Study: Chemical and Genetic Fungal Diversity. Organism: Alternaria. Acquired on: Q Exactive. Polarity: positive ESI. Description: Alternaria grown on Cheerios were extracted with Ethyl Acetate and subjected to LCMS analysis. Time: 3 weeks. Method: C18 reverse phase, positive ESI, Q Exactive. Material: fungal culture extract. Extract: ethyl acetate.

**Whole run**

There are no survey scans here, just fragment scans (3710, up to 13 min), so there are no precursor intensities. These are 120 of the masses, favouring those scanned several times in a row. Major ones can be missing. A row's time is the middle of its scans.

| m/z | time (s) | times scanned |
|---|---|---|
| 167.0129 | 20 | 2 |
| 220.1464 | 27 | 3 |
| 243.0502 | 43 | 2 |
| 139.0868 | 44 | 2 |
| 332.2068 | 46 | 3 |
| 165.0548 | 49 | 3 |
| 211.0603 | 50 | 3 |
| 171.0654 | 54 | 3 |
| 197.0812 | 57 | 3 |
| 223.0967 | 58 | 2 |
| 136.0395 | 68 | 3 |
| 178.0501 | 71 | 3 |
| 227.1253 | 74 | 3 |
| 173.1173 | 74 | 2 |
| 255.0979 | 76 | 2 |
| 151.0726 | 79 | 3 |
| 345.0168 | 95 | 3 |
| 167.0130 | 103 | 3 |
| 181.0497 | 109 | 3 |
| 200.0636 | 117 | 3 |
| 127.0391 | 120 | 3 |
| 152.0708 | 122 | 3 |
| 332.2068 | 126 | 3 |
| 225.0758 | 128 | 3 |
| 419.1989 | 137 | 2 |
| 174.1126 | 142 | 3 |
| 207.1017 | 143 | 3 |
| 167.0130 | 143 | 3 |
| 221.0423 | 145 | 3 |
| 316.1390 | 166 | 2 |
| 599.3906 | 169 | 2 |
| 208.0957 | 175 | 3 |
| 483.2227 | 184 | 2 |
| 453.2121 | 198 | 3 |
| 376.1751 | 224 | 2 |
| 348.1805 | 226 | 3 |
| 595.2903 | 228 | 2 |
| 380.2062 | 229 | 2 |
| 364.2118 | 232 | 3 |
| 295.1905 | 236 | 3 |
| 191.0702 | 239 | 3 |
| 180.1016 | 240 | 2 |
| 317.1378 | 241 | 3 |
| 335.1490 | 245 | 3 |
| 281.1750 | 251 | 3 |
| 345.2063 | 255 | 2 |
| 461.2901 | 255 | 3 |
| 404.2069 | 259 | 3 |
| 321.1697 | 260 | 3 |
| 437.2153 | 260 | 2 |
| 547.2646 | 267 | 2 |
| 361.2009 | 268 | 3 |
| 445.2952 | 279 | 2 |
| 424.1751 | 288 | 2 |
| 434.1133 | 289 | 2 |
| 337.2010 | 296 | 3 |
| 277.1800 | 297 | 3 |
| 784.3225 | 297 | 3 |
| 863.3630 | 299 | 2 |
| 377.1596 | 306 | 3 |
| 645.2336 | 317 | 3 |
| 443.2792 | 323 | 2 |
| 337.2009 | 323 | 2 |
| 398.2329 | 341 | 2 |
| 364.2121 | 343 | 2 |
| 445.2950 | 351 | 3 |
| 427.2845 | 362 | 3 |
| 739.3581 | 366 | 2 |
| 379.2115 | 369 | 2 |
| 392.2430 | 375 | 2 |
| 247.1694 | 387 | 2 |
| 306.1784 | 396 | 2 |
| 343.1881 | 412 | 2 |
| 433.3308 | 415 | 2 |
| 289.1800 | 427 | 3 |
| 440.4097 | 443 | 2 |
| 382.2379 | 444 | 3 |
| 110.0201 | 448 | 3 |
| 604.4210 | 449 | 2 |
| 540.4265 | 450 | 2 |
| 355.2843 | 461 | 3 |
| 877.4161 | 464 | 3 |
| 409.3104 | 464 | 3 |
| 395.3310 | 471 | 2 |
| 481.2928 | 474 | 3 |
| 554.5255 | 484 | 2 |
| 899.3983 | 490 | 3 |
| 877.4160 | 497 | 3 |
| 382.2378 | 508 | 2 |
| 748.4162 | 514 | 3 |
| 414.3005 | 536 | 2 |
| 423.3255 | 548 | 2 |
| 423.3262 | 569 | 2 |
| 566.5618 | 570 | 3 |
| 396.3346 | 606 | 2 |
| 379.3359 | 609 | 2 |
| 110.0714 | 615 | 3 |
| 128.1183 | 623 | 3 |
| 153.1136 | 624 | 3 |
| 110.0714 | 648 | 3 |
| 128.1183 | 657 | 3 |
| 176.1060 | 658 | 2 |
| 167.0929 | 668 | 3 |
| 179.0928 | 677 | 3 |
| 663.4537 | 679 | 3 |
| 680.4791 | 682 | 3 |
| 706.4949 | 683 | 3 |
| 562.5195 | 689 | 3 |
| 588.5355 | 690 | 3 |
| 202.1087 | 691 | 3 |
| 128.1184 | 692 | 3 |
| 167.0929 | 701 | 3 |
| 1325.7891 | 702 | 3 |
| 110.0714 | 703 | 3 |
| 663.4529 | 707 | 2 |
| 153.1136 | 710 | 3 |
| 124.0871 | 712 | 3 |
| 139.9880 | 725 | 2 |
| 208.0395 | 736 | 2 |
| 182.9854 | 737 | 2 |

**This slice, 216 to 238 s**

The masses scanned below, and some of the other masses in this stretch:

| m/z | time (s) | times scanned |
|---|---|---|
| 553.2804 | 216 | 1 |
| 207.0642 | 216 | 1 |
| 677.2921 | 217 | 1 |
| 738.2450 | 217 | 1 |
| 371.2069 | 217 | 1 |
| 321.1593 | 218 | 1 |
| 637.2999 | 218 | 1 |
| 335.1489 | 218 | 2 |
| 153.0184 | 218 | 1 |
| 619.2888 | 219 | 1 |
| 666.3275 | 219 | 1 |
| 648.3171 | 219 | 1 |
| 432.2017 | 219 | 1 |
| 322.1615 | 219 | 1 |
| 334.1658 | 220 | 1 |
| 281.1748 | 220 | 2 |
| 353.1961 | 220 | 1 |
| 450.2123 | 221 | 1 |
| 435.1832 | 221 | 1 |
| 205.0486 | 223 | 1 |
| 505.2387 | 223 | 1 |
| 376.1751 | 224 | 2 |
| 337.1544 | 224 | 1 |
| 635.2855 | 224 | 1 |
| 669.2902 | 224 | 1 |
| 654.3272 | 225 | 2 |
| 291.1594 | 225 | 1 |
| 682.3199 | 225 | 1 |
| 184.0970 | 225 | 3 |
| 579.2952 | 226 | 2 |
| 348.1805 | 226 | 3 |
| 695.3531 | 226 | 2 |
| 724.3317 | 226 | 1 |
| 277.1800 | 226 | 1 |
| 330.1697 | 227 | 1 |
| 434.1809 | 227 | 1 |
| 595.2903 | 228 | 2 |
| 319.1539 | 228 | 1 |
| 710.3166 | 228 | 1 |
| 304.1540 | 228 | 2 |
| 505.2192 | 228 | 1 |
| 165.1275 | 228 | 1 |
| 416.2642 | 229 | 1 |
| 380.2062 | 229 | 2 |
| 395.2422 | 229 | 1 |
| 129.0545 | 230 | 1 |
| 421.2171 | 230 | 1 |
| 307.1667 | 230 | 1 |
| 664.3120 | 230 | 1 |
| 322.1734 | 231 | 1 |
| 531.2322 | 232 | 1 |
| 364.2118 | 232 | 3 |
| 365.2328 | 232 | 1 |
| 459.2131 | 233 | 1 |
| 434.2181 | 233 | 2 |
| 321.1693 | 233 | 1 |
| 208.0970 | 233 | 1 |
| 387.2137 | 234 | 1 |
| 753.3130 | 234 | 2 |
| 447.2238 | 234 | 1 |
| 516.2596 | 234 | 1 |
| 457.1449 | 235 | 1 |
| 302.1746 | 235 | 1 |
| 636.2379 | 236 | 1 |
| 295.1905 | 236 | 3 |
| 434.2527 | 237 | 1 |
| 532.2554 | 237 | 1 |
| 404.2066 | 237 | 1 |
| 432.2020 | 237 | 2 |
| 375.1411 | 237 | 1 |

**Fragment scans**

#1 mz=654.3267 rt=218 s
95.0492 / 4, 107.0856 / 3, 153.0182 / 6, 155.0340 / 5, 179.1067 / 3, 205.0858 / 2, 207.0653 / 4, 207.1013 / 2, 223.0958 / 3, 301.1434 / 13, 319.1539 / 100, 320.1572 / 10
C36H48NO10+; most likely C18H22O5 as [2M+NH4]+. No structure assigned. This ion alone may not settle the call. Estimated probability 0.86.
Peak assignments:
- 95.0492 C6H7O+
- 153.0182 C7H5O4+
- 155.0340 C7H7O4+
- 301.1434 C18H21O4+
- 319.1539 C18H23O5+

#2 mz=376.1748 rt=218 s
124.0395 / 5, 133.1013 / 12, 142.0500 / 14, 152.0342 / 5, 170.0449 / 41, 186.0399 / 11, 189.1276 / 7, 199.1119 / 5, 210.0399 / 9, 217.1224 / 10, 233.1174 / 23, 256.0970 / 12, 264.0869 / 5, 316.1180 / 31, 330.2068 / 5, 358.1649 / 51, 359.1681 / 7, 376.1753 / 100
C20H26NO6+; most likely C20H25NO6 as [M+H]+. No structure assigned. Estimated probability 0.91.
Peak assignments:
- 124.0395 C6H6NO2+
- 133.1013 C10H13+
- 142.0500 C6H8NO3+
- 152.0342 C7H6NO3+
- 170.0449 C7H8NO4+
- 186.0399 C7H8NO5+
- 189.1276 C13H17O+
- 199.1119 C14H15O+
- 210.0399 C9H8NO5+
- 217.1224 C14H17O2+
- 233.1174 C14H17O3+
- 256.0970 C15H14NO3+
- 264.0869 C13H14NO5+
- 316.1180 C17H18NO5+ (C3H8O lost)
- 358.1649 C20H24NO5+ (H2O lost)
- 376.1753 C20H26NO6+ precursor

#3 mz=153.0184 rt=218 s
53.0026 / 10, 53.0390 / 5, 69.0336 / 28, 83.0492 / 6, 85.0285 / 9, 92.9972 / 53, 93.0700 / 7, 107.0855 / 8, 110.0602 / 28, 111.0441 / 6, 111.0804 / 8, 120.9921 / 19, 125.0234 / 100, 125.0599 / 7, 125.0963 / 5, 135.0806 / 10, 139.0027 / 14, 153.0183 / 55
The ion is C7H5O4+. Estimated probability 0.94.
Peak assignments:
- 53.0026 C3HO+
- 53.0390 C4H5+ (C3O4 lost)
- 69.0336 C4H5O+ (C3O3 lost)
- 125.0234 C6H5O3+ (CO lost)
- 153.0183 C7H5O4+ precursor

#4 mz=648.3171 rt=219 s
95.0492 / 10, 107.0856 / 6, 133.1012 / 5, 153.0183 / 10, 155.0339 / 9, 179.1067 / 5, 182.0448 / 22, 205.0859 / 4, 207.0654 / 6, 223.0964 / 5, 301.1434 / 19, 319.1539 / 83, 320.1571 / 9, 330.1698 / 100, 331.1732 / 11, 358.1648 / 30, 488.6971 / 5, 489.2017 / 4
Tentative formulas, best first: C37H46NO9+, score 0.59. Assuming C37H46NO9+: fragments: 358.1648 C20H24NO5+, 330.1698 C19H24NO4+, 319.1539 C18H23O5+, 301.1434 C18H21O4+, 223.0964 C12H15O4+, 207.0654 C11H11O4+, 205.0859 C12H13O3+, 182.0448 C8H8NO4+, 179.1067 C11H15O2+, 155.0339 C7H7O4+, 153.0183 C7H5O4+, 133.1012 C10H13+, 107.0856 C8H11+, 95.0492 C6H7O+. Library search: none.

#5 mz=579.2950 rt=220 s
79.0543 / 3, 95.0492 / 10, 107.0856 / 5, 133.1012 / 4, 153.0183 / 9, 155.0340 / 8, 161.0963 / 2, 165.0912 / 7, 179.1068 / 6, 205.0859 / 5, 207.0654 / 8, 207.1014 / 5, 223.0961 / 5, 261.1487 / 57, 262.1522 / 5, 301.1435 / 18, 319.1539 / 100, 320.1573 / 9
Tentative formulas, best first: C34H43O8+, score 0.85. Assuming C34H43O8+: fragments: 319.1539 C18H23O5+, 301.1435 C18H21O4+, 261.1487 C16H21O3+, 223.0961 C12H15O4+, 207.1014 C12H15O3+, 207.0654 C11H11O4+, 205.0859 C12H13O3+, 179.1068 C11H15O2+, 165.0912 C10H13O2+, 155.0340 C7H7O4+, 153.0183 C7H5O4+, 107.0856 C8H11+, 95.0492 C6H7O+. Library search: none.

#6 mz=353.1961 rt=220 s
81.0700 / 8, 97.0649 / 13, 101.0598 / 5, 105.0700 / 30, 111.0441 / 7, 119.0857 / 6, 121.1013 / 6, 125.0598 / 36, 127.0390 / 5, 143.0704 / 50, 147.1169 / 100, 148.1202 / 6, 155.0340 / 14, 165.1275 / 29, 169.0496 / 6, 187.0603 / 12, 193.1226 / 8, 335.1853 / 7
Best ion formula, uncertain: C19H29O6+. Estimated probability 0.82.
Peak assignments:
- 81.0700 C6H9+
- 97.0649 C6H9O+
- 101.0598 C5H9O2+
- 105.0700 C8H9+
- 111.0441 C6H7O2+
- 119.0857 C9H11+
- 121.1013 C9H13+
- 125.0598 C7H9O2+
- 127.0390 C6H7O3+
- 143.0704 C7H11O3+
- 147.1169 C11H15+
- 155.0340 C7H7O4+
- 165.1275 C11H17O+
- 169.0496 C8H9O4+
- 187.0603 C8H11O5+
- 193.1226 C12H17O2+
- 335.1853 C19H27O5+ (H2O lost)

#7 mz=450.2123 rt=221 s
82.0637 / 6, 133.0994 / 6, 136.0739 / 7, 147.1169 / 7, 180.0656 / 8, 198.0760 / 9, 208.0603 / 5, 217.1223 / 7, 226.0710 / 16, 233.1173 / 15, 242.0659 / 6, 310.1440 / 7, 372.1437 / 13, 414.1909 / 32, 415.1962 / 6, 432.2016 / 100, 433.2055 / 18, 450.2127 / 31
C23H32NO8+; most likely C23H31NO8 as [M+H]+. No structure assigned. Estimated probability 0.85.
Peak assignments:
- 147.1169 C11H15+
- 180.0656 C9H10NO3+
- 198.0760 C9H12NO4+
- 208.0603 C10H10NO4+
- 217.1223 C14H17O2+
- 226.0710 C10H12NO5+
- 233.1173 C14H17O3+
- 242.0659 C10H12NO6+
- 372.1437 C20H22NO6+
- 414.1909 C23H28NO6+ (2 H2O lost)
- 432.2016 C23H30NO7+ (H2O lost)
- 450.2127 C23H32NO8+ precursor

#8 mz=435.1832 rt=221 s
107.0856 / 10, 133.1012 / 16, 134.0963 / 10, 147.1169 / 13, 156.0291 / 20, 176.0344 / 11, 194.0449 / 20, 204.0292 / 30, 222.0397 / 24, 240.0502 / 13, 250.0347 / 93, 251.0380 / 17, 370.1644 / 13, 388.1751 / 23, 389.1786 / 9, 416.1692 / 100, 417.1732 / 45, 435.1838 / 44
Small ions: 156.0291 C6H6NO4+, 147.1169 C11H15+, 134.0963 C9H12N+, 133.1012 C10H13+, 107.0856 C8H11+. No confident formula. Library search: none.

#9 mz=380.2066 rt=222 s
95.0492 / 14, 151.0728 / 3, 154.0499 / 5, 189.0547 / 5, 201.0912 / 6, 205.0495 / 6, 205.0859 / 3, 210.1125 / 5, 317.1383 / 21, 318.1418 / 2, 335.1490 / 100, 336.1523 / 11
C20H30NO6+; most likely C20H26O6 as [M+NH4]+. No structure assigned. Estimated probability 0.86.
Peak assignments:
- 95.0492 C6H7O+
- 154.0499 C7H8NO3+
- 189.0547 C11H9O3+
- 201.0912 C13H13O2+
- 205.0495 C11H9O4+
- 210.1125 C11H16NO3+
- 317.1383 C18H21O5+
- 335.1490 C18H23O6+ (C2H7N lost)

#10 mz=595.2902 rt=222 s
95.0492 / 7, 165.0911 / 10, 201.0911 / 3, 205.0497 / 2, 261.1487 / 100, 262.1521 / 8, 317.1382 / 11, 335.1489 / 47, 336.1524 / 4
Small ions: 165.0911 C10H13O2+, 95.0492 C6H7O+. No confident formula. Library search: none.

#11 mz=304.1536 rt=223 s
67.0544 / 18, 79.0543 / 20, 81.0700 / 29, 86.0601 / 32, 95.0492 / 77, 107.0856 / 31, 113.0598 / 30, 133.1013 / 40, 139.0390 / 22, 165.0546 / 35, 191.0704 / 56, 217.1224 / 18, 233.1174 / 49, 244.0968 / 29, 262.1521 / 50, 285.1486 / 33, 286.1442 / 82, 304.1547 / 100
C17H22NO4+; most likely C17H21NO4 as [M+H]+. No structure assigned. Estimated probability 0.75.
Peak assignments:
- 67.0544 C5H7+
- 79.0543 C6H7+
- 81.0700 C6H9+
- 86.0601 C4H8NO+
- 95.0492 C6H7O+
- 107.0856 C8H11+
- 113.0598 C6H9O2+
- 133.1013 C10H13+
- 139.0390 C7H7O3+
- 165.0546 C9H9O3+
- 191.0704 C11H11O3+
- 217.1224 C14H17O2+ (C3H5NO2 lost)
- 233.1174 C14H17O3+ (C3H5NO lost)
- 244.0968 C14H14NO3+ (C3H8O lost)
- 286.1442 C17H20NO3+ (H2O lost)
- 304.1547 C17H22NO4+ precursor

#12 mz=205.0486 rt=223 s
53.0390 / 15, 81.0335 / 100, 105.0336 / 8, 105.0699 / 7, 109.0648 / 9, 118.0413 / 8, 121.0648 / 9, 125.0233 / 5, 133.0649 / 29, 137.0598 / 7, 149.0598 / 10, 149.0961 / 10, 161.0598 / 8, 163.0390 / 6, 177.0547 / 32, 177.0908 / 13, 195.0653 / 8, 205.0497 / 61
The ion is C11H9O4+. Estimated probability 0.92.
Peak assignments:
- 53.0390 C4H5+
- 81.0335 C5H5O+
- 105.0336 C7H5O+
- 105.0699 C8H9+ (C3O4 lost)
- 121.0648 C8H9O+ (C3O3 lost)
- 125.0233 C6H5O3+ (C5H4O lost)
- 133.0649 C9H9O+ (C2O3 lost)
- 149.0598 C9H9O2+ (C2O2 lost)
- 161.0598 C10H9O2+ (CO2 lost)
- 163.0390 C9H7O3+ (C2H2O lost)
- 177.0547 C10H9O3+ (CO lost)
- 205.0497 C11H9O4+ precursor

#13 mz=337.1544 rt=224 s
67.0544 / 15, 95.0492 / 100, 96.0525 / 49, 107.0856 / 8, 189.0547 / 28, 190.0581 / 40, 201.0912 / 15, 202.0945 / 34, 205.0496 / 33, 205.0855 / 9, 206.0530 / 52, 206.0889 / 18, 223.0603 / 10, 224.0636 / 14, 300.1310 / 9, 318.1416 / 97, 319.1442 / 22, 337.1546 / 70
Small ions: 107.0856 C8H11+, 95.0492 C6H7O+, 67.0544 C5H7+. No confident formula. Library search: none.

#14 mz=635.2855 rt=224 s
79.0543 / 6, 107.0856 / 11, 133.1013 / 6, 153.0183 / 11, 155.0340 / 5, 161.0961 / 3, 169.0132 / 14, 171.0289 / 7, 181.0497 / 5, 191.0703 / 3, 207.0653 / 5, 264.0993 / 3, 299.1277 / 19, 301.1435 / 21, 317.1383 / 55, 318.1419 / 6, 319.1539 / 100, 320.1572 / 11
Tentative formulas, best first: C36H43O10+, score 0.75. Top candidate: [M+H]+ of C36H42O10. Assuming C36H43O10+: assigned product ions: 319.1539 C18H23O5+, 317.1383 C18H21O5+, 301.1435 C18H21O4+, 299.1277 C18H19O4+, 207.0653 C11H11O4+, 181.0497 C9H9O4+, 171.0289 C7H7O5+, 169.0132 C7H5O5+, 155.0340 C7H7O4+, 153.0183 C7H5O4+, 133.1013 C10H13+, 107.0856 C8H11+, 79.0543 C6H7+. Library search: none.

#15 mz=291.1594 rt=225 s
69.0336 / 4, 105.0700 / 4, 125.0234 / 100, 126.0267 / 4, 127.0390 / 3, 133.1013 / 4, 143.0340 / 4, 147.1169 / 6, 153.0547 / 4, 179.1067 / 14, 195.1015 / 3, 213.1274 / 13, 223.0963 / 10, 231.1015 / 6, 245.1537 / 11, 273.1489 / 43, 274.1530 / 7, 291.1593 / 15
The ion is C17H23O4+. Estimated probability 1.00.
Peak assignments:
- 69.0336 C4H5O+
- 125.0234 C6H5O3+
- 133.1013 C10H13+
- 143.0340 C6H7O4+
- 147.1169 C11H15+
- 153.0547 C8H9O3+
- 179.1067 C11H15O2+
- 213.1274 C15H17O+ (C2H6O3 lost)
- 223.0963 C12H15O4+ (C5H8 lost)
- 231.1015 C14H15O3+ (C3H8O lost)
- 245.1537 C16H21O2+ (CH2O2 lost)
- 273.1489 C17H21O3+ (H2O lost)
- 291.1593 C17H23O4+ precursor

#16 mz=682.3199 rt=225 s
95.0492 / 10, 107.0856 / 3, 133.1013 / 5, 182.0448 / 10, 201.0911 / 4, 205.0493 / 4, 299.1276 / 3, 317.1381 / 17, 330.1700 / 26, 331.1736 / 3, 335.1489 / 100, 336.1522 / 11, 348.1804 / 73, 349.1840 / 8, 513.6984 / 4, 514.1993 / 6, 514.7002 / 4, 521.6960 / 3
Small ions: 95.0492 C6H7O+. Tentative formulas, best first: C35H49NNaO11+, score 0.09. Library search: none.

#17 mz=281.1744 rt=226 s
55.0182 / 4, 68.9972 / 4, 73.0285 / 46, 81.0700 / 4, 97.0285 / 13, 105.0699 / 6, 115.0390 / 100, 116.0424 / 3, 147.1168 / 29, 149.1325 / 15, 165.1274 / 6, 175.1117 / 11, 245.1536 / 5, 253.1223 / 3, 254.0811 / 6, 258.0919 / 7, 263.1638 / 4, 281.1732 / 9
The ion is C16H25O4+. Estimated probability 0.99.
Peak assignments:
- 55.0182 C3H3O+
- 73.0285 C3H5O2+
- 81.0700 C6H9+
- 97.0285 C5H5O2+
- 105.0699 C8H9+
- 115.0390 C5H7O3+
- 147.1168 C11H15+
- 149.1325 C11H17+
- 165.1274 C11H17O+
- 175.1117 C12H15O+
- 245.1536 C16H21O2+ (2 H2O lost)
- 281.1732 C16H25O4+ precursor

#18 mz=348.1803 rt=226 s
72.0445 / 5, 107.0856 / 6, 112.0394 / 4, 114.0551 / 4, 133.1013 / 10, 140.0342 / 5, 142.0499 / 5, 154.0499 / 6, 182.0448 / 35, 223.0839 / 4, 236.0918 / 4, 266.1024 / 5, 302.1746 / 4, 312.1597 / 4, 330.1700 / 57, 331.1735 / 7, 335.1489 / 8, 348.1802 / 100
The ion is C19H26NO5+. Estimated probability 1.00.
Peak assignments:
- 72.0445 C3H6NO+
- 107.0856 C8H11+
- 112.0394 C5H6NO2+
- 114.0551 C5H8NO2+
- 133.1013 C10H13+
- 140.0342 C6H6NO3+
- 142.0499 C6H8NO3+
- 154.0499 C7H8NO3+
- 182.0448 C8H8NO4+
- 236.0918 C12H14NO4+
- 266.1024 C13H16NO5+ (C6H10 lost)
- 302.1746 C18H24NO3+ (CH2O2 lost)
- 312.1597 C19H22NO3+ (2 H2O lost)
- 330.1700 C19H24NO4+ (H2O lost)
- 348.1802 C19H26NO5+ precursor

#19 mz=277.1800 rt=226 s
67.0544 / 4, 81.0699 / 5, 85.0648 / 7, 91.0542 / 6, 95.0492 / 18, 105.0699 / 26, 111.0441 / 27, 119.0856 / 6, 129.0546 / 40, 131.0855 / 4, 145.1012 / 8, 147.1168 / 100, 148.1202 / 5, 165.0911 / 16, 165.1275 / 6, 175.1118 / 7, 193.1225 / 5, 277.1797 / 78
The ion is C17H25O3+. Estimated probability 0.99.
Peak assignments:
- 67.0544 C5H7+
- 81.0699 C6H9+
- 85.0648 C5H9O+
- 91.0542 C7H7+
- 95.0492 C6H7O+
- 105.0699 C8H9+
- 111.0441 C6H7O2+
- 119.0856 C9H11+
- 129.0546 C6H9O3+
- 131.0855 C10H11+
- 145.1012 C11H13+
- 147.1168 C11H15+
- 165.0911 C10H13O2+
- 165.1275 C11H17O+
- 175.1118 C12H15O+
- 193.1225 C12H17O2+ (C5H8O lost)
- 277.1797 C17H25O3+ precursor

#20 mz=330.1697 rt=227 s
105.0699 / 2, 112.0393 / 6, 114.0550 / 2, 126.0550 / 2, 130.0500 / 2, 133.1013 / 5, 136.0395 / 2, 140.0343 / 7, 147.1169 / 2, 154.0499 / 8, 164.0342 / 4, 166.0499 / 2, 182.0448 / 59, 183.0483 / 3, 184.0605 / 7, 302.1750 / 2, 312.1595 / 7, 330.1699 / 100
The ion is C19H24NO4+. Estimated probability 1.00.
Peak assignments:
- 105.0699 C8H9+
- 112.0393 C5H6NO2+
- 133.1013 C10H13+
- 136.0395 C7H6NO2+
- 140.0343 C6H6NO3+
- 154.0499 C7H8NO3+
- 164.0342 C8H6NO3+
- 182.0448 C8H8NO4+
- 184.0605 C8H10NO4+
- 302.1750 C18H24NO3+ (CO lost)
- 312.1595 C19H22NO3+ (H2O lost)
- 330.1699 C19H24NO4+ precursor

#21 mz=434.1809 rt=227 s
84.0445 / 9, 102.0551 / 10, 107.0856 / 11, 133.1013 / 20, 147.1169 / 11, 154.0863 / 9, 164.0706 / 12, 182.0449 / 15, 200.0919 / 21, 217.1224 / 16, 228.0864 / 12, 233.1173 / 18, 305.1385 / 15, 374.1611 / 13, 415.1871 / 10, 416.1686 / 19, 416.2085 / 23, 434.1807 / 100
The ion is C22H28NO8+. Estimated probability 0.94.
Peak assignments:
- 84.0445 C4H6NO+
- 102.0551 C4H8NO2+
- 107.0856 C8H11+
- 133.1013 C10H13+
- 147.1169 C11H15+
- 154.0863 C8H12NO2+
- 164.0706 C9H10NO2+
- 182.0449 C8H8NO4+
- 200.0919 C9H14NO4+
- 217.1224 C14H17O2+
- 228.0864 C10H14NO5+
- 233.1173 C14H17O3+
- 305.1385 C17H21O5+
- 374.1611 C20H24NO6+ (C2H4O2 lost)
- 434.1807 C22H28NO8+ precursor

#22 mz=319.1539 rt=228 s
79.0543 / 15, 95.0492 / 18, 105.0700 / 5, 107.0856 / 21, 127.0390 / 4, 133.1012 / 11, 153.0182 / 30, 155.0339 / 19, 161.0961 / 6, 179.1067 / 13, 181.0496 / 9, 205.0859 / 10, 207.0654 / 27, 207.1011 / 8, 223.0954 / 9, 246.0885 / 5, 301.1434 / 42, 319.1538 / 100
The ion is C18H23O5+. Estimated probability 1.00.
Peak assignments:
- 79.0543 C6H7+
- 95.0492 C6H7O+
- 105.0700 C8H9+
- 107.0856 C8H11+
- 127.0390 C6H7O3+
- 133.1012 C10H13+
- 153.0182 C7H5O4+
- 155.0339 C7H7O4+
- 161.0961 C11H13O+
- 179.1067 C11H15O2+
- 181.0496 C9H9O4+
- 205.0859 C12H13O3+
- 207.0654 C11H11O4+
- 207.1011 C12H15O3+
- 246.0885 C14H14O4+•
- 301.1434 C18H21O4+ (H2O lost)
- 319.1538 C18H23O5+ precursor

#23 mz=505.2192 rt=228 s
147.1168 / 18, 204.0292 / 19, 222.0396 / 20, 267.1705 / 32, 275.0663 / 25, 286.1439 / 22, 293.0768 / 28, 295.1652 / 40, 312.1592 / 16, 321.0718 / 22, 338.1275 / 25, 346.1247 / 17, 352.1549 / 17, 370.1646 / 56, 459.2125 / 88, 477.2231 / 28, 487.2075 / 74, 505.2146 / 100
Tentative formulas, best first: C25H33N2O9+, score 0.67. Top candidate: [M+H]+ of C25H32N2O9. Assuming C25H33N2O9+: assigned ions: 487.2075 C25H31N2O8+, 477.2231 C24H33N2O8+, 459.2125 C24H31N2O7+, 370.1646 C21H24NO5+, 352.1549 C21H22NO4+, 321.0718 C14H13N2O7+, 312.1592 C19H22NO3+, 295.1652 C15H23N2O4+, 293.0768 C13H13N2O6+, 286.1439 C17H20NO3+, 275.0663 C13H11N2O5+, 267.1705 C14H23N2O3+, 222.0396 C10H8NO5+, 204.0292 C10H6NO4+, 147.1168 C11H15+. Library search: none.

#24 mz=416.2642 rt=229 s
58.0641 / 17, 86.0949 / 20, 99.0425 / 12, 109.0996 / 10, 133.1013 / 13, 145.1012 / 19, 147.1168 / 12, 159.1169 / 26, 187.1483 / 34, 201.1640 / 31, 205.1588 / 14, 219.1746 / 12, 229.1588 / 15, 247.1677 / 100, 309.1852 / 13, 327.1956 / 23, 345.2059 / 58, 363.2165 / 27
C21H38NO7+; most likely C21H34O7 as [M+NH4]+. No structure assigned. Estimated probability 0.87.
Peak assignments:
- 133.1013 C10H13+
- 145.1012 C11H13+
- 147.1168 C11H15+
- 159.1169 C12H15+
- 187.1483 C14H19+
- 201.1640 C15H21+
- 205.1588 C14H21O+
- 219.1746 C15H23O+
- 327.1956 C21H27O3+
- 345.2059 C21H29O4+
- 363.2165 C21H31O5+ (2 H2O + NH3 lost)

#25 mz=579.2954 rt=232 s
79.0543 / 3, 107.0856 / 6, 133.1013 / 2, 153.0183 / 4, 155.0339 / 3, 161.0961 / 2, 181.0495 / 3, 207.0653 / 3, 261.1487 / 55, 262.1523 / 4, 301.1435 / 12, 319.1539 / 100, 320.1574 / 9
Tentative formulas, best first: C34H43O8+, score 0.83. Assuming C34H43O8+: fragments: 319.1539 C18H23O5+, 301.1435 C18H21O4+, 261.1487 C16H21O3+, 107.0856 C8H11+. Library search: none.

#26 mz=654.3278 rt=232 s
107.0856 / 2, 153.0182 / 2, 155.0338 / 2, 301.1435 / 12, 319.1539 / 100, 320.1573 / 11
C36H48NO10+; most likely C18H22O5 as [2M+NH4]+. No structure assigned. This ion alone may not settle the call. Estimated probability 0.84.
Peak assignments:
- 301.1435 C18H21O4+
- 319.1539 C18H23O5+

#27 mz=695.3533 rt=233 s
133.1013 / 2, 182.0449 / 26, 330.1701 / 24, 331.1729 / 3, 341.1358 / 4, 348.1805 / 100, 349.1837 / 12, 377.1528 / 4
Best ion formula, uncertain: C38H51N2O10+. Estimated probability 0.53.
Peak assignments:
- 182.0449 C8H8NO4+
- 330.1701 C19H24NO4+
- 348.1805 C19H26NO5+

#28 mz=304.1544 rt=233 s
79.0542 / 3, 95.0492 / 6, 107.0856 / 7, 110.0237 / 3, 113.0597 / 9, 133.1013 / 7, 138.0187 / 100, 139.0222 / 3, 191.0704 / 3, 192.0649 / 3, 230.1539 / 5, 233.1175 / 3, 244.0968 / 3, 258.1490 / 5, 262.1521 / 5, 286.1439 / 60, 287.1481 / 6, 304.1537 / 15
C17H22NO4+; most likely C17H21NO4 as [M+H]+. No structure assigned. Estimated probability 0.97.
Candidates for C17H21NO4 [M+H]+, with the chance of each:
- Solanapyrone F, CC1C=CC2CC(O)CCC2C1c1cc(N)c(C=O)c(=O)o1 0.11
- not listed 0.89
Peak assignments:
- 95.0492 C6H7O+
- 107.0856 C8H11+
- 113.0597 C6H9O2+
- 133.1013 C10H13+
- 138.0187 C6H4NO3+
- 230.1539 C15H20NO+ (C2H2O3 lost)
- 258.1490 C16H20NO2+ (CH2O2 lost)
- 286.1439 C17H20NO3+ (H2O lost)
- 304.1537 C17H22NO4+ precursor

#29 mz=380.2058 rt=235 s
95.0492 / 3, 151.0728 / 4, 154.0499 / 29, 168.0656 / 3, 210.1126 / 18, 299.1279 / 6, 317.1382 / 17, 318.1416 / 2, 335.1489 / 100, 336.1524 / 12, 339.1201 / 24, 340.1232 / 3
Best ion formula, uncertain: C20H30NO6+. A better scan would help confirm this. Estimated probability 0.71.
Peak assignments:
- 154.0499 C7H8NO3+
- 210.1126 C11H16NO3+
- 299.1279 C18H19O4+
- 317.1382 C18H21O5+
- 335.1489 C18H23O6+ (C2H7N lost)

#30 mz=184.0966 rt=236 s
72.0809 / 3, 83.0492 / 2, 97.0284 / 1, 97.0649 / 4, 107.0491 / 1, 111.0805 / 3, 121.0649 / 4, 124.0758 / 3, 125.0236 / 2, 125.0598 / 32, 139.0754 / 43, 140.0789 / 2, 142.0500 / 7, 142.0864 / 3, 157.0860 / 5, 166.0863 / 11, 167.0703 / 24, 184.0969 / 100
C9H14NO3+; most likely C9H13NO3 as [M+H]+. No structure assigned. Estimated probability 0.93.
Candidates for C9H13NO3 [M+H]+, with the chance of each:
- 3-Aipta, CC(=O)C1=C(O)C(C(C)C)NC1=O 0.15
- not listed 0.85
Peak assignments:
- 72.0809 C4H10N+
- 97.0649 C6H9O+ (C3H5NO2 lost)
- 111.0805 C7H11O+ (C2H3NO2 lost)
- 121.0649 C8H9O+ (CH5NO2 lost)
- 124.0758 C7H10NO+ (C2H4O2 lost)
- 125.0236 C6H5O3+ (C3H9N lost)
- 125.0598 C7H9O2+ (C2H5NO lost)
- 139.0754 C8H11O2+ (CH3NO lost)
- 142.0500 C6H8NO3+ (C3H6 lost)
- 142.0864 C7H12NO2+ (C2H2O lost)
- 157.0860 C8H13O3+ (HCN lost)
- 166.0863 C9H12NO2+ (H2O lost)
- 167.0703 C9H11O3+ (NH3 lost)
- 184.0969 C9H14NO3+ precursor

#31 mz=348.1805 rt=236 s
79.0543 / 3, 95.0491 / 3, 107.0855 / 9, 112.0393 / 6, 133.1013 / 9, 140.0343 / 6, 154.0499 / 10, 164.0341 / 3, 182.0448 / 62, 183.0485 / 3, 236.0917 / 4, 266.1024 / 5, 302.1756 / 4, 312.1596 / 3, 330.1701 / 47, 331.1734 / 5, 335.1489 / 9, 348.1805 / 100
The ion is C19H26NO5+. Estimated probability 1.00.
Peak assignments:
- 79.0543 C6H7+
- 95.0491 C6H7O+
- 107.0855 C8H11+
- 112.0393 C5H6NO2+
- 133.1013 C10H13+
- 140.0343 C6H6NO3+
- 154.0499 C7H8NO3+
- 164.0341 C8H6NO3+
- 182.0448 C8H8NO4+
- 236.0917 C12H14NO4+
- 266.1024 C13H16NO5+ (C6H10 lost)
- 302.1756 C18H24NO3+ (CH2O2 lost)
- 312.1596 C19H22NO3+ (2 H2O lost)
- 330.1701 C19H24NO4+ (H2O lost)
- 348.1805 C19H26NO5+ precursor

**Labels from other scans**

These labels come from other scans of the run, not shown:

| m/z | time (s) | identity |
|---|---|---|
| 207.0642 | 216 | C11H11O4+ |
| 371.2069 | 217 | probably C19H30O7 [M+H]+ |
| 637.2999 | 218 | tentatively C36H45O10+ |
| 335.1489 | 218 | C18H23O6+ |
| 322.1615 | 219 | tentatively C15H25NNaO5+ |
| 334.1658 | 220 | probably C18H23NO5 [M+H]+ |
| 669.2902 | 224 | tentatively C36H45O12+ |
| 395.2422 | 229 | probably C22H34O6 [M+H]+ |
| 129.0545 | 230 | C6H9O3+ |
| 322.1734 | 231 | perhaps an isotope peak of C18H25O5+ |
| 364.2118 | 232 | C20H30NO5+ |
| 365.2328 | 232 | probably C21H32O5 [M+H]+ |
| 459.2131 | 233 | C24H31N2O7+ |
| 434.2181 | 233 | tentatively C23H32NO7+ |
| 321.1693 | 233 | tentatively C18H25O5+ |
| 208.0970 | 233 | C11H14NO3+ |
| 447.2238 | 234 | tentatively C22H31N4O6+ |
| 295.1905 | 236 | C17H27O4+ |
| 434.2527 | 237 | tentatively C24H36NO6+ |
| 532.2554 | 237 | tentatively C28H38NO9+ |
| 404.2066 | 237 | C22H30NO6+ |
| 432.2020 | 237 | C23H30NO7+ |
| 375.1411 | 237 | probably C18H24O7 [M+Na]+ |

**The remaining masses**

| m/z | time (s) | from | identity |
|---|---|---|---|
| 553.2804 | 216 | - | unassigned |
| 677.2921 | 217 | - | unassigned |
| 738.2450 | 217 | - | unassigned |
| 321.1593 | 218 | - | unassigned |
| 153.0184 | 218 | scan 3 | C7H5O4+ |
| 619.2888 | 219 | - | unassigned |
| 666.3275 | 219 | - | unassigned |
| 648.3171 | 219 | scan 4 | unassigned |
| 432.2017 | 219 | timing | probably [M+H-H2O]+ of the molecule that gives 450.2123 (C23H31NO8) |
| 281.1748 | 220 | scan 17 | C16H25O4+ |
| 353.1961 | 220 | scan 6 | tentatively C19H29O6+ |
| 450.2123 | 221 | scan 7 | probably C23H31NO8 [M+H]+ |
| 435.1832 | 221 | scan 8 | unassigned |
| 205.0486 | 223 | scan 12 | C11H9O4+ |
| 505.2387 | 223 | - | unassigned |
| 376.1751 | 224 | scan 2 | probably C20H25NO6 [M+H]+ |
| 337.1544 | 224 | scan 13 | unassigned |
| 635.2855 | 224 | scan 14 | unassigned |
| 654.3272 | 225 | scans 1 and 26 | probably C18H22O5 [2M+NH4]+ |
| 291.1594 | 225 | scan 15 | C17H23O4+ |
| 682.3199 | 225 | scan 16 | unassigned |
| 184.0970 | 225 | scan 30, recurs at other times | probably C9H13NO3 [M+H]+ (perhaps background, or a peak's tail) |
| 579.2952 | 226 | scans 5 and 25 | unassigned |
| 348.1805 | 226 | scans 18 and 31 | C19H26NO5+ |
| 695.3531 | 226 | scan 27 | tentatively C38H51N2O10+ |
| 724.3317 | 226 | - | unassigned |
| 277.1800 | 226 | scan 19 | C17H25O3+ |
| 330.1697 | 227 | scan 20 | C19H24NO4+ |
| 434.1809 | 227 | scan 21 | C22H28NO8+ |
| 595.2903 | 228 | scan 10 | unassigned |
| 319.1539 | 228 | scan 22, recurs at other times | C18H23O5+ (perhaps background, or a peak's tail) |
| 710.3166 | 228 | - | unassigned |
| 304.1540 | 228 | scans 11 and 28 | probably C17H21NO4 [M+H]+ |
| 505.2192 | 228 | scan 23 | unassigned |
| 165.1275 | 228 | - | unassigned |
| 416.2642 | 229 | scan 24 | probably C21H34O7 [M+NH4]+ |
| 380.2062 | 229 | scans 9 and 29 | probably C20H26O6 [M+NH4]+ |
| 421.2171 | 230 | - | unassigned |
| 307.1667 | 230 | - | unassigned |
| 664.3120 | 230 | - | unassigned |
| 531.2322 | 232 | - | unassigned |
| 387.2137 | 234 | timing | probably [M+Na]+ of the molecule that gives 365.2328 (C21H32O5) |
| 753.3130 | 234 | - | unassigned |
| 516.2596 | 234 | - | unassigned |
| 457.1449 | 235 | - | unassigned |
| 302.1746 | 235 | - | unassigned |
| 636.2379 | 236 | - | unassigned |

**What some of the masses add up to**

- At 221 s, 2 masses probably come from one molecule, C23H31NO8: 450.2123 [M+H]+ and 432.2017 [M+H-H2O]+.
- At 232 s, 2 masses probably come from one molecule, C21H32O5: 365.2328 [M+H]+ and 387.2137 [M+Na]+.